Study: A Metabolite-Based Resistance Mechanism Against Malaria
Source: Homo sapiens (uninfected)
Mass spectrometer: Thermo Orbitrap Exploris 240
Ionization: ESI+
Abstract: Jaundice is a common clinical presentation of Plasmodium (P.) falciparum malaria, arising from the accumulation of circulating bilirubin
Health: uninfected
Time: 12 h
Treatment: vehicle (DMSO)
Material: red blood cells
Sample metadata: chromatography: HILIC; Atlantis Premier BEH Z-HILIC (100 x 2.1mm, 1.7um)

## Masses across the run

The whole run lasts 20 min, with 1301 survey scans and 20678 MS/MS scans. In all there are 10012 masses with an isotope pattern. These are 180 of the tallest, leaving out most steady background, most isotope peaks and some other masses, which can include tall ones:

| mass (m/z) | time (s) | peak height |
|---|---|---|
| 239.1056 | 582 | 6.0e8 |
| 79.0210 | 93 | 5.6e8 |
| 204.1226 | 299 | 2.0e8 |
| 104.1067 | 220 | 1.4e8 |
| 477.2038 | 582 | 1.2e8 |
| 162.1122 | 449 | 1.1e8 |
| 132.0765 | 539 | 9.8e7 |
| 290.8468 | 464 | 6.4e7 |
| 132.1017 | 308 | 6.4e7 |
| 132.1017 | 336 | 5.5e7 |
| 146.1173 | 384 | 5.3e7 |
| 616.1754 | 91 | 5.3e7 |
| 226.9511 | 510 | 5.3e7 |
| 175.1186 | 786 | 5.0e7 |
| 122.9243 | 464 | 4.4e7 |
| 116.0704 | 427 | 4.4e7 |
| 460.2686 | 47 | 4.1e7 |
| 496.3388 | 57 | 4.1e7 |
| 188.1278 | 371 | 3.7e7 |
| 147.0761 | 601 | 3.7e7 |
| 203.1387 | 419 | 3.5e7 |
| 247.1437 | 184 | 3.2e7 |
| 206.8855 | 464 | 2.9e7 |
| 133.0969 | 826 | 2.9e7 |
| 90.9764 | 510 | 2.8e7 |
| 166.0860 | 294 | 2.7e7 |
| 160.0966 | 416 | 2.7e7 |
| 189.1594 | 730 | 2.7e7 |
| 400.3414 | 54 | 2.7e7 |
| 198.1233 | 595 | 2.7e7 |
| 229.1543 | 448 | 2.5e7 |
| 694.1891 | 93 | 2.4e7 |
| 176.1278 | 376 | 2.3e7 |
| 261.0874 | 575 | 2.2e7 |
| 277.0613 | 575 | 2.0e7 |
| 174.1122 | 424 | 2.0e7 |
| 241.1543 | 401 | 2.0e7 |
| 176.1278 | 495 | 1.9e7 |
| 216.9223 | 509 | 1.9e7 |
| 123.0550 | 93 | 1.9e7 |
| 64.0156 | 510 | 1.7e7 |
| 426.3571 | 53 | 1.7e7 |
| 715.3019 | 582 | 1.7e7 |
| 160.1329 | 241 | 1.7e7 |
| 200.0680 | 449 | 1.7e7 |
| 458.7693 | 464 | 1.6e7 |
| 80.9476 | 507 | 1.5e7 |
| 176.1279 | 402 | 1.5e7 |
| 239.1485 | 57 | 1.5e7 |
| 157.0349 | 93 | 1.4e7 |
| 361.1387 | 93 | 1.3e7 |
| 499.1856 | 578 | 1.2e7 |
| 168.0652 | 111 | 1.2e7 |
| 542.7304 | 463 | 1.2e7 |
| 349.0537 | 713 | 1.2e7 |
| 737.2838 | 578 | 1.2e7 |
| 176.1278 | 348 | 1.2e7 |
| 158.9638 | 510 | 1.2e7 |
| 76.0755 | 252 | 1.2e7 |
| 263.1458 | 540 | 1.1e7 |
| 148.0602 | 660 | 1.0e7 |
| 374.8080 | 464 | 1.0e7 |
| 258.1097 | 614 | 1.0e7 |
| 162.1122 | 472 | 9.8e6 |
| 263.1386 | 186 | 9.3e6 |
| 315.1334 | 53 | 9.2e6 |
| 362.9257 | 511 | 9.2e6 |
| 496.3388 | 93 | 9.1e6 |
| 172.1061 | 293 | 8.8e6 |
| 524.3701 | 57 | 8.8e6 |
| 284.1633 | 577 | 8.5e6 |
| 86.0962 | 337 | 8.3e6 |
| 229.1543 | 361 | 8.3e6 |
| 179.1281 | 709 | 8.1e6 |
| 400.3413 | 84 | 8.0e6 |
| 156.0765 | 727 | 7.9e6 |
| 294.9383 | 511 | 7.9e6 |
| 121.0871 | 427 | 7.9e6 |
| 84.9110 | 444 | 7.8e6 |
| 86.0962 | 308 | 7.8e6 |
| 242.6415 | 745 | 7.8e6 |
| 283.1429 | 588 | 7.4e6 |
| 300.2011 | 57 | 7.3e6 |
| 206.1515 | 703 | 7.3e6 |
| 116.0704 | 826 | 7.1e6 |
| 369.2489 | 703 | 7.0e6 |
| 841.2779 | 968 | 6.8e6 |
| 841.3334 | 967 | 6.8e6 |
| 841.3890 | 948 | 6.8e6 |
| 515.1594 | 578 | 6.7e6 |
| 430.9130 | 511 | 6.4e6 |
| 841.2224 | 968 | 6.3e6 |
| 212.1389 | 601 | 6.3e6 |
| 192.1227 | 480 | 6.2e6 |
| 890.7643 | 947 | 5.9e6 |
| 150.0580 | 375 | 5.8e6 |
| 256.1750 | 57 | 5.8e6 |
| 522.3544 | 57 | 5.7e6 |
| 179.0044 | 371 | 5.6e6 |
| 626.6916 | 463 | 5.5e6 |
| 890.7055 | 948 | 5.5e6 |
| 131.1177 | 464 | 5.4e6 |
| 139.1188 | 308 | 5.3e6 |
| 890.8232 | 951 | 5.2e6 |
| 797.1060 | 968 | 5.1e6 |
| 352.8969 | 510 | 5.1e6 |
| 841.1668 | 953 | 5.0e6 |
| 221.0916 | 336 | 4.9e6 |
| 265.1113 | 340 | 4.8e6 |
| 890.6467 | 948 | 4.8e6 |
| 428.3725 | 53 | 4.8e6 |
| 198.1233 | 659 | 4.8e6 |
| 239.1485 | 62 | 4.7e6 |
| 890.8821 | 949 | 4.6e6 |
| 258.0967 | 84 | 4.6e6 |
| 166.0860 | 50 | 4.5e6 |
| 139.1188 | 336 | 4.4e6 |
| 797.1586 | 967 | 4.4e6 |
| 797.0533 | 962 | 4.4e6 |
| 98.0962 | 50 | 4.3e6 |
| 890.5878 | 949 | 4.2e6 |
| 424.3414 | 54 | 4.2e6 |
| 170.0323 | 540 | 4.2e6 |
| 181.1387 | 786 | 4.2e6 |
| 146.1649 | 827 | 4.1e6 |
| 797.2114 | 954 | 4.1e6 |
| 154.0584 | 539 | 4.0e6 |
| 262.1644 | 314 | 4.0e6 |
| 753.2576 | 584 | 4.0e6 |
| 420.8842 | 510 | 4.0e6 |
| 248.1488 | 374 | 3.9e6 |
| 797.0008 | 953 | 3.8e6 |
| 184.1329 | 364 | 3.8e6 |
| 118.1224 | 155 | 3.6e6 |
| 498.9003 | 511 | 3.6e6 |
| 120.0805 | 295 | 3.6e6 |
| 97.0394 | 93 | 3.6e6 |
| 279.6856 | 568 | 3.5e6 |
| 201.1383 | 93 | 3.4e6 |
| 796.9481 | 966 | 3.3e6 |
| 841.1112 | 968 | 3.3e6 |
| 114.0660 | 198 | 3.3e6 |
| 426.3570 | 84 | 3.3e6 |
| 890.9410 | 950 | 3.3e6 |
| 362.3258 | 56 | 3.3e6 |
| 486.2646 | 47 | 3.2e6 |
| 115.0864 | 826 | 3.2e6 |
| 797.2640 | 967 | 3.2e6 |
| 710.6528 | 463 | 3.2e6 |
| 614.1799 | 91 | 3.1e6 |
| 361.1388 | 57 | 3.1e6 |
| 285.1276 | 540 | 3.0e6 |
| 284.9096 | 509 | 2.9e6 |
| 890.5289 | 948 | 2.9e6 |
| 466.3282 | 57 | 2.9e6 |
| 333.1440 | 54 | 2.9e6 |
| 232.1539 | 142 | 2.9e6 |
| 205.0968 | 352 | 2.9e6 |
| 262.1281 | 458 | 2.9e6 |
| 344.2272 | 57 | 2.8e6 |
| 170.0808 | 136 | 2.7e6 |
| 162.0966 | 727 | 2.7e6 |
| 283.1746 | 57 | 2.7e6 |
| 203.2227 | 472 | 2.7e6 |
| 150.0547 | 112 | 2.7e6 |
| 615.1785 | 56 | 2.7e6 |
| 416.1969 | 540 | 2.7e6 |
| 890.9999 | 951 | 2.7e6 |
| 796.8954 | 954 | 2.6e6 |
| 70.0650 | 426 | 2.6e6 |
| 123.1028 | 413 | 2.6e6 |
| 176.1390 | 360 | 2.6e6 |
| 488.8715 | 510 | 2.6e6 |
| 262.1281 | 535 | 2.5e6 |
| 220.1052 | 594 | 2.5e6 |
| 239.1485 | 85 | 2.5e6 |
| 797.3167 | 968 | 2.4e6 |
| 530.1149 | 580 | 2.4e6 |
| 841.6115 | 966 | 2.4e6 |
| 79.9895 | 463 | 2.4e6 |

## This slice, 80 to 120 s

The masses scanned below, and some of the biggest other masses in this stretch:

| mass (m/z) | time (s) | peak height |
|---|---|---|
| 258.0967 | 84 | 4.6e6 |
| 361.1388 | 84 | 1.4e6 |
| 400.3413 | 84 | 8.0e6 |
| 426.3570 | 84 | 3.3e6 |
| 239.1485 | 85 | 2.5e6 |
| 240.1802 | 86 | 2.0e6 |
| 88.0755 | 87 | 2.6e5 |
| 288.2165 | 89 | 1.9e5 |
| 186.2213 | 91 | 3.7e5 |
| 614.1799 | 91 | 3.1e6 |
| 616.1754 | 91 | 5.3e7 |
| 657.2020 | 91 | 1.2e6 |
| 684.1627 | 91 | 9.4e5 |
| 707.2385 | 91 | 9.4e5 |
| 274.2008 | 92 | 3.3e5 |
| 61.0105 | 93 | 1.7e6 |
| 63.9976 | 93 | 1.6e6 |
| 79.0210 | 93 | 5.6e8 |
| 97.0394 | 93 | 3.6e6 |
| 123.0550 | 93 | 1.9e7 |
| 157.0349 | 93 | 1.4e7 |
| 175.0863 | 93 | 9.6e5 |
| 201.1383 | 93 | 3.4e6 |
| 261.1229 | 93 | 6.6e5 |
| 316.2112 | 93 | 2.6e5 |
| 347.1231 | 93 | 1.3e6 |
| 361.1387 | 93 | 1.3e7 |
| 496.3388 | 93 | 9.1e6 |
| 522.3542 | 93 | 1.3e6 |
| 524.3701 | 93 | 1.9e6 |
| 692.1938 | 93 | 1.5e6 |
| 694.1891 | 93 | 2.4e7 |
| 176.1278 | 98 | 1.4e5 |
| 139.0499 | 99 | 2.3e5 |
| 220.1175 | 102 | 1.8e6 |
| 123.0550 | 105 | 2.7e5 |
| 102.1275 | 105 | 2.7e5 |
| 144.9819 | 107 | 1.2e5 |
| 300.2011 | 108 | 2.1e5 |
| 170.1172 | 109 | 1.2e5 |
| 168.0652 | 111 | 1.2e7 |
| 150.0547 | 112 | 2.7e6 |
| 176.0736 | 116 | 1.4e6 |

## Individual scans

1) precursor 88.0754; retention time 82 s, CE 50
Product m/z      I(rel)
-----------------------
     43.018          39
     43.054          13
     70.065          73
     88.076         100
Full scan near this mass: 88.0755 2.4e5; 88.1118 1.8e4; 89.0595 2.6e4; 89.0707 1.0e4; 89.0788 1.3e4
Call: C4H10NO+; most likely C4H9NO as [M+H]+. No structure assigned. Estimated probability 0.93.
Ranked candidates for C4H9NO [M+H]+:
0.19 3-aminobutan-2-one, CC(=O)C(C)N
0.81 other
Assigned peaks:
43.018 C2H3O+ (loss of C2H7N)
43.054 C3H7+ (loss of CH3NO)
70.065 C4H8N+ (loss of H2O)
88.076 precursor

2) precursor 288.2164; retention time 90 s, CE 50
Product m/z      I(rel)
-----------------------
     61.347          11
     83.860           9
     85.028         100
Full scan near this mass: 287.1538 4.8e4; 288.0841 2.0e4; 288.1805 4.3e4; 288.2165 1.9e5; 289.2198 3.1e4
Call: Composition C15H30NO4+; not identified further. Estimated probability 0.98. Class: Fatty Acyls. This scan alone may not settle the call.
Assigned peaks:
85.028 C4H5O2+

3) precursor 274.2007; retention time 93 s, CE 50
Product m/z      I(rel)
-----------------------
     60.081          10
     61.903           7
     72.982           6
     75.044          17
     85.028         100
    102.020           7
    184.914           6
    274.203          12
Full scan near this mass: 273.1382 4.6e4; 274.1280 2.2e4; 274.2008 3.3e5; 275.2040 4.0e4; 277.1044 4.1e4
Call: Composition C14H28NO4+; not identified further. Estimated probability 0.99.
Assigned peaks:
60.081 C3H10N+
75.044 C3H7O2+
85.028 C4H5O2+
274.203 precursor

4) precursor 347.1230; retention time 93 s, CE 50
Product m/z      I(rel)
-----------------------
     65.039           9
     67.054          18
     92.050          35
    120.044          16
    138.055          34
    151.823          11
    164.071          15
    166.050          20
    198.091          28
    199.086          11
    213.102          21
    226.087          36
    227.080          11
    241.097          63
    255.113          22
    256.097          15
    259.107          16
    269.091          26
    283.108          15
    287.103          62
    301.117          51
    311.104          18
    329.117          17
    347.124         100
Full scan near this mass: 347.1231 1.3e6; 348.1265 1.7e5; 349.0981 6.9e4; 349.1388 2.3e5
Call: C17H19N2O6+; most likely C17H18N2O6 as [M+H]+. No structure assigned. Estimated probability 0.77.
Assigned peaks:
65.039 C5H5+
67.054 C5H7+
92.050 C6H6N+
120.044 C7H6NO+
138.055 C7H8NO2+
164.071 C9H10NO2+
166.050 C8H8NO3+
198.091 C13H12NO+
199.086 C12H11N2O+
213.102 C13H13N2O+
226.087 C14H12NO2+
227.080 C13H11N2O2+
241.097 C14H13N2O2+
255.113 C15H15N2O2+ (loss of C2H4O4)
256.097 C15H14NO3+ (loss of C2H5NO3)
259.107 C14H15N2O3+ (loss of C3H4O3)
269.091 C15H13N2O3+ (loss of C2H6O3)
283.108 C16H15N2O3+ (loss of CH2O2 + H2O)
287.103 C15H15N2O4+ (loss of C2H4O2)
301.117 C16H17N2O4+ (loss of CH2O2)
347.124 precursor

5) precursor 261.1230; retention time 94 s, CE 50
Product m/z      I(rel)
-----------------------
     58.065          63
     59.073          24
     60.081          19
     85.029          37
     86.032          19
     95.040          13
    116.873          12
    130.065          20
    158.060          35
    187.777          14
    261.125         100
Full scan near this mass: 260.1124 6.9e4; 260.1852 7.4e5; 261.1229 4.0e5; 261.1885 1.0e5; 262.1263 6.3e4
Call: Composition C14H17N2O3+; not identified further. Estimated probability 0.99.
Assigned peaks:
58.065 C3H8N+
60.081 C3H10N+
85.029 C4H5O2+
130.065 C9H8N+
158.060 C10H8NO+
261.125 precursor

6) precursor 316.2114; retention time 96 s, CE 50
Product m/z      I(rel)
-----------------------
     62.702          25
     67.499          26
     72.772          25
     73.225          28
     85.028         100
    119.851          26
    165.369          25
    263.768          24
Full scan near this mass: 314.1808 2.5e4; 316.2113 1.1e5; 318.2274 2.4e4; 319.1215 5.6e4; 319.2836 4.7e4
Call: Composition C16H30NO5+; not identified further. Much of the strong signal is not assigned to this ion.

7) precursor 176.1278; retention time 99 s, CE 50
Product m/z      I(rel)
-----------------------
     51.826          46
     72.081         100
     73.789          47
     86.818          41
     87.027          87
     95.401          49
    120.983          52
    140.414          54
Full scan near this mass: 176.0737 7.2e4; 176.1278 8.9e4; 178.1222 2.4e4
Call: C8H18NO3+; most likely C8H17NO3 as [M+H]+. No structure assigned. Much of the strong signal is not assigned to this ion.

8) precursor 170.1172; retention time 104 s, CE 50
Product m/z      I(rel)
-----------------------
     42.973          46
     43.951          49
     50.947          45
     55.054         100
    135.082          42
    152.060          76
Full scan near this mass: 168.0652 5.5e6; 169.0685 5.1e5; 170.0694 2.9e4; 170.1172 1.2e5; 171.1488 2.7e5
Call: Composition C9H16NO2+; not identified further. Much of the strong signal is not assigned to this ion.

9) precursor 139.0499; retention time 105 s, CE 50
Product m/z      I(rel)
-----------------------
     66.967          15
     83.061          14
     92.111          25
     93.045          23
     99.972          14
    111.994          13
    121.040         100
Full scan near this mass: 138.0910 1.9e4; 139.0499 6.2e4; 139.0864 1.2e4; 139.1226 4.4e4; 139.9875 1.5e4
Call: Tentatively Urocanic acid, O=C(O)C=Cc1cnc[nH]1 (C6H6N2O2, [M+H]+). Estimated probability 0.53. The spectrum may be mixed.
Ranked candidates for C6H6N2O2 [M+H]+:
0.53 Urocanic acid, O=C(O)C=Cc1cnc[nH]1
0.04 4-aminonicotinic acid, Nc1ccncc1C(=O)O
0.43 other
Assigned peaks:
93.045 C5H5N2+ (loss of CH2O2)
121.040 C6H5N2O+ (loss of H2O)

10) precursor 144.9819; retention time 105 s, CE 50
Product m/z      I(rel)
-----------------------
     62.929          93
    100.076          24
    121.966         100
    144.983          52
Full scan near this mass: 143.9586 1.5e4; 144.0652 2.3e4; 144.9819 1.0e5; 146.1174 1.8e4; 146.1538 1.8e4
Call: Reads as inorganic or metal-containing ion. This scan alone may not settle the call. Estimated probability 0.78.

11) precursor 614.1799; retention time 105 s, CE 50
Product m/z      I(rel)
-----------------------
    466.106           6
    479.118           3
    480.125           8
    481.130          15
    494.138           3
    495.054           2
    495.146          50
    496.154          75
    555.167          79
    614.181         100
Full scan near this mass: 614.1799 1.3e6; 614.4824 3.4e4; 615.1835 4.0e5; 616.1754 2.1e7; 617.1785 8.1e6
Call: [2M+NH4]+ of C11H14N4O4S; a weak lead is 5'-Methylthioinosine, CSCC1OC(n2cnc3c(=O)[nH]cnc32)C(O)C1O or something close to it. Another ion of the same compound would help confirm this. Estimated probability 0.59.
Assigned peaks:
496.154 C18H26N9O4S2+
614.181 precursor

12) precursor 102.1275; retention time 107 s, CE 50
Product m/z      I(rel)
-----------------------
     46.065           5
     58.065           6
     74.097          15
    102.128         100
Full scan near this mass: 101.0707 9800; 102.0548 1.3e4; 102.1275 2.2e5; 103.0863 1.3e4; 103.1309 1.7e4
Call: [M+H]+ of C6H15N; a weak lead is Triethylamine, CCN(CC)CC or something close to it. Estimated probability 0.51.
Ranked candidates for C6H15N [M+H]+:
0.48 Triethylamine, CCN(CC)CC
0.52 other
Assigned peaks:
46.065 C2H8N+ (loss of C4H8)
58.065 C3H8N+ (loss of C3H8)
74.097 C4H12N+ (loss of C2H4)
102.128 precursor

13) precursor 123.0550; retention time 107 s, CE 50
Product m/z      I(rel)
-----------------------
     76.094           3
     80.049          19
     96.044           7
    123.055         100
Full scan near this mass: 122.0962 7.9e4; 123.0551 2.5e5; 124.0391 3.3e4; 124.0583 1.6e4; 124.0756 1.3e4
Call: Tentatively Nicotinamide, NC(=O)c1cccnc1 (C6H6N2O, [M+H]+). Estimated probability 0.51.
Ranked candidates for C6H6N2O [M+H]+:
0.51 Nicotinamide, NC(=O)c1cccnc1
0.20 Isonicotinamide, NC(=O)c1ccncc1
0.29 other
Assigned peaks:
80.049 C5H6N+ (loss of HNCO)
96.044 C5H6NO+ (loss of HCN)
123.055 precursor

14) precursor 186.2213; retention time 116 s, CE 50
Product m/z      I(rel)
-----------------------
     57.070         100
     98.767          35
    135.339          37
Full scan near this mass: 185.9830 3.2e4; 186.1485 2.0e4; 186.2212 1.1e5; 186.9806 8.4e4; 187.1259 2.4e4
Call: Composition C12H28N+; not identified further. This scan alone may not settle the call. Estimated probability 0.97.
Assigned peaks:
57.070 C4H9+

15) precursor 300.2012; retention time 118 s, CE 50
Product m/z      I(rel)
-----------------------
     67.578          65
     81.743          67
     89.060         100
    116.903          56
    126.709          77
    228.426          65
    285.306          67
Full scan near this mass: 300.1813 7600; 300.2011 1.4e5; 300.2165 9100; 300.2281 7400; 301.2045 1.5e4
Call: Composition C12H30NO7+; not identified further. Another ion of the same compound would help confirm this. Much of the strong signal is not assigned to this ion.

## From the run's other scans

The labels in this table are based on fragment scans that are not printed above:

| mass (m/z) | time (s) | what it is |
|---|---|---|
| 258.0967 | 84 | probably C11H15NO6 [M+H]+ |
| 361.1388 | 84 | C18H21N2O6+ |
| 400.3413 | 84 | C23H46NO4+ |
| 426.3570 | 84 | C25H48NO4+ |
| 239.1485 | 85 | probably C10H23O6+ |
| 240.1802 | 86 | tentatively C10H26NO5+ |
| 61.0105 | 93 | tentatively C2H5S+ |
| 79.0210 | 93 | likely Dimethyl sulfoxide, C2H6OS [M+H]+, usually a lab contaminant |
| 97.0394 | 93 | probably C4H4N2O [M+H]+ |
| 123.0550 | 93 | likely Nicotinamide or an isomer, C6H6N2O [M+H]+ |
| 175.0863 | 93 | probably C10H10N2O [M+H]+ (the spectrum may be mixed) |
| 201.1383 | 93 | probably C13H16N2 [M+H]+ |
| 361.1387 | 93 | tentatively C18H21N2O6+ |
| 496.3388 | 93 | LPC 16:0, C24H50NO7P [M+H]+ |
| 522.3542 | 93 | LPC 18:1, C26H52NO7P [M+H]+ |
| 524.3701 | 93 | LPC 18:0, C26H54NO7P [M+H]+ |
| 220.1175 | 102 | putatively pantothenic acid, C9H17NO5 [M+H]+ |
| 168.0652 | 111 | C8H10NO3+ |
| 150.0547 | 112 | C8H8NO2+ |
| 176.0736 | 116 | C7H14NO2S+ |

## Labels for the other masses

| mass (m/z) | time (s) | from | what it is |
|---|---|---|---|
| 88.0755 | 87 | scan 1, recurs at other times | probably C4H9NO [M+H]+ (perhaps background, or a peak's tail) |
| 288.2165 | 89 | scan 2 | probably C15H30NO4+ |
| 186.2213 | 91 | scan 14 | probably C12H28N+ |
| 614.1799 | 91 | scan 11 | tentatively 5'-Methylthioinosine or an isomer, C11H14N4O4S [2M+NH4]+ |
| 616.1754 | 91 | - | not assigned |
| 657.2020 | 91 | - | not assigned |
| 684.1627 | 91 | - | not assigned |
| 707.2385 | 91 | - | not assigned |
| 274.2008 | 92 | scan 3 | C14H28NO4+ |
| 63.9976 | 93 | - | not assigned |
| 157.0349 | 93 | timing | probably [2M+H]+ of the molecule that gives 79.0210 (likely Dimethyl sulfoxide), usually a lab contaminant |
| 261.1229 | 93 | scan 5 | C14H17N2O3+ |
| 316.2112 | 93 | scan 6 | probably C16H30NO5+ (the spectrum may be mixed) |
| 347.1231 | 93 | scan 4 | probably C17H18N2O6 [M+H]+ |
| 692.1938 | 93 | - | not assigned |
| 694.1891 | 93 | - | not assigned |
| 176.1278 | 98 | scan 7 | probably C8H17NO3 [M+H]+ (the spectrum may be mixed) |
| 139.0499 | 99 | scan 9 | tentatively Urocanic acid, C6H6N2O2 [M+H]+ (the spectrum may be mixed) |
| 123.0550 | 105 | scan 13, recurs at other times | tentatively Nicotinamide, C6H6N2O [M+H]+ (perhaps background, or a peak's tail) |
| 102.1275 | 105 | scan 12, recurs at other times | tentatively Triethylamine or an isomer, C6H15N [M+H]+, usually a lab contaminant (perhaps background, or a peak's tail) |
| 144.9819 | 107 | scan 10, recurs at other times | probably an inorganic or metal-containing ion (perhaps background, or a peak's tail) |
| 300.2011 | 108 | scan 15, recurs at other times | probably C12H30NO7+ (the spectrum may be mixed) (perhaps background, or a peak's tail) |
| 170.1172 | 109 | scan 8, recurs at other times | probably C9H16NO2+ (the spectrum may be mixed) (perhaps background, or a peak's tail) |

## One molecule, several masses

- At 93 s, 2 masses probably come from one molecule, likely Dimethyl sulfoxide (C2H6OS), usually a lab contaminant: 79.0210 [M+H]+ and 157.0349 [2M+H]+.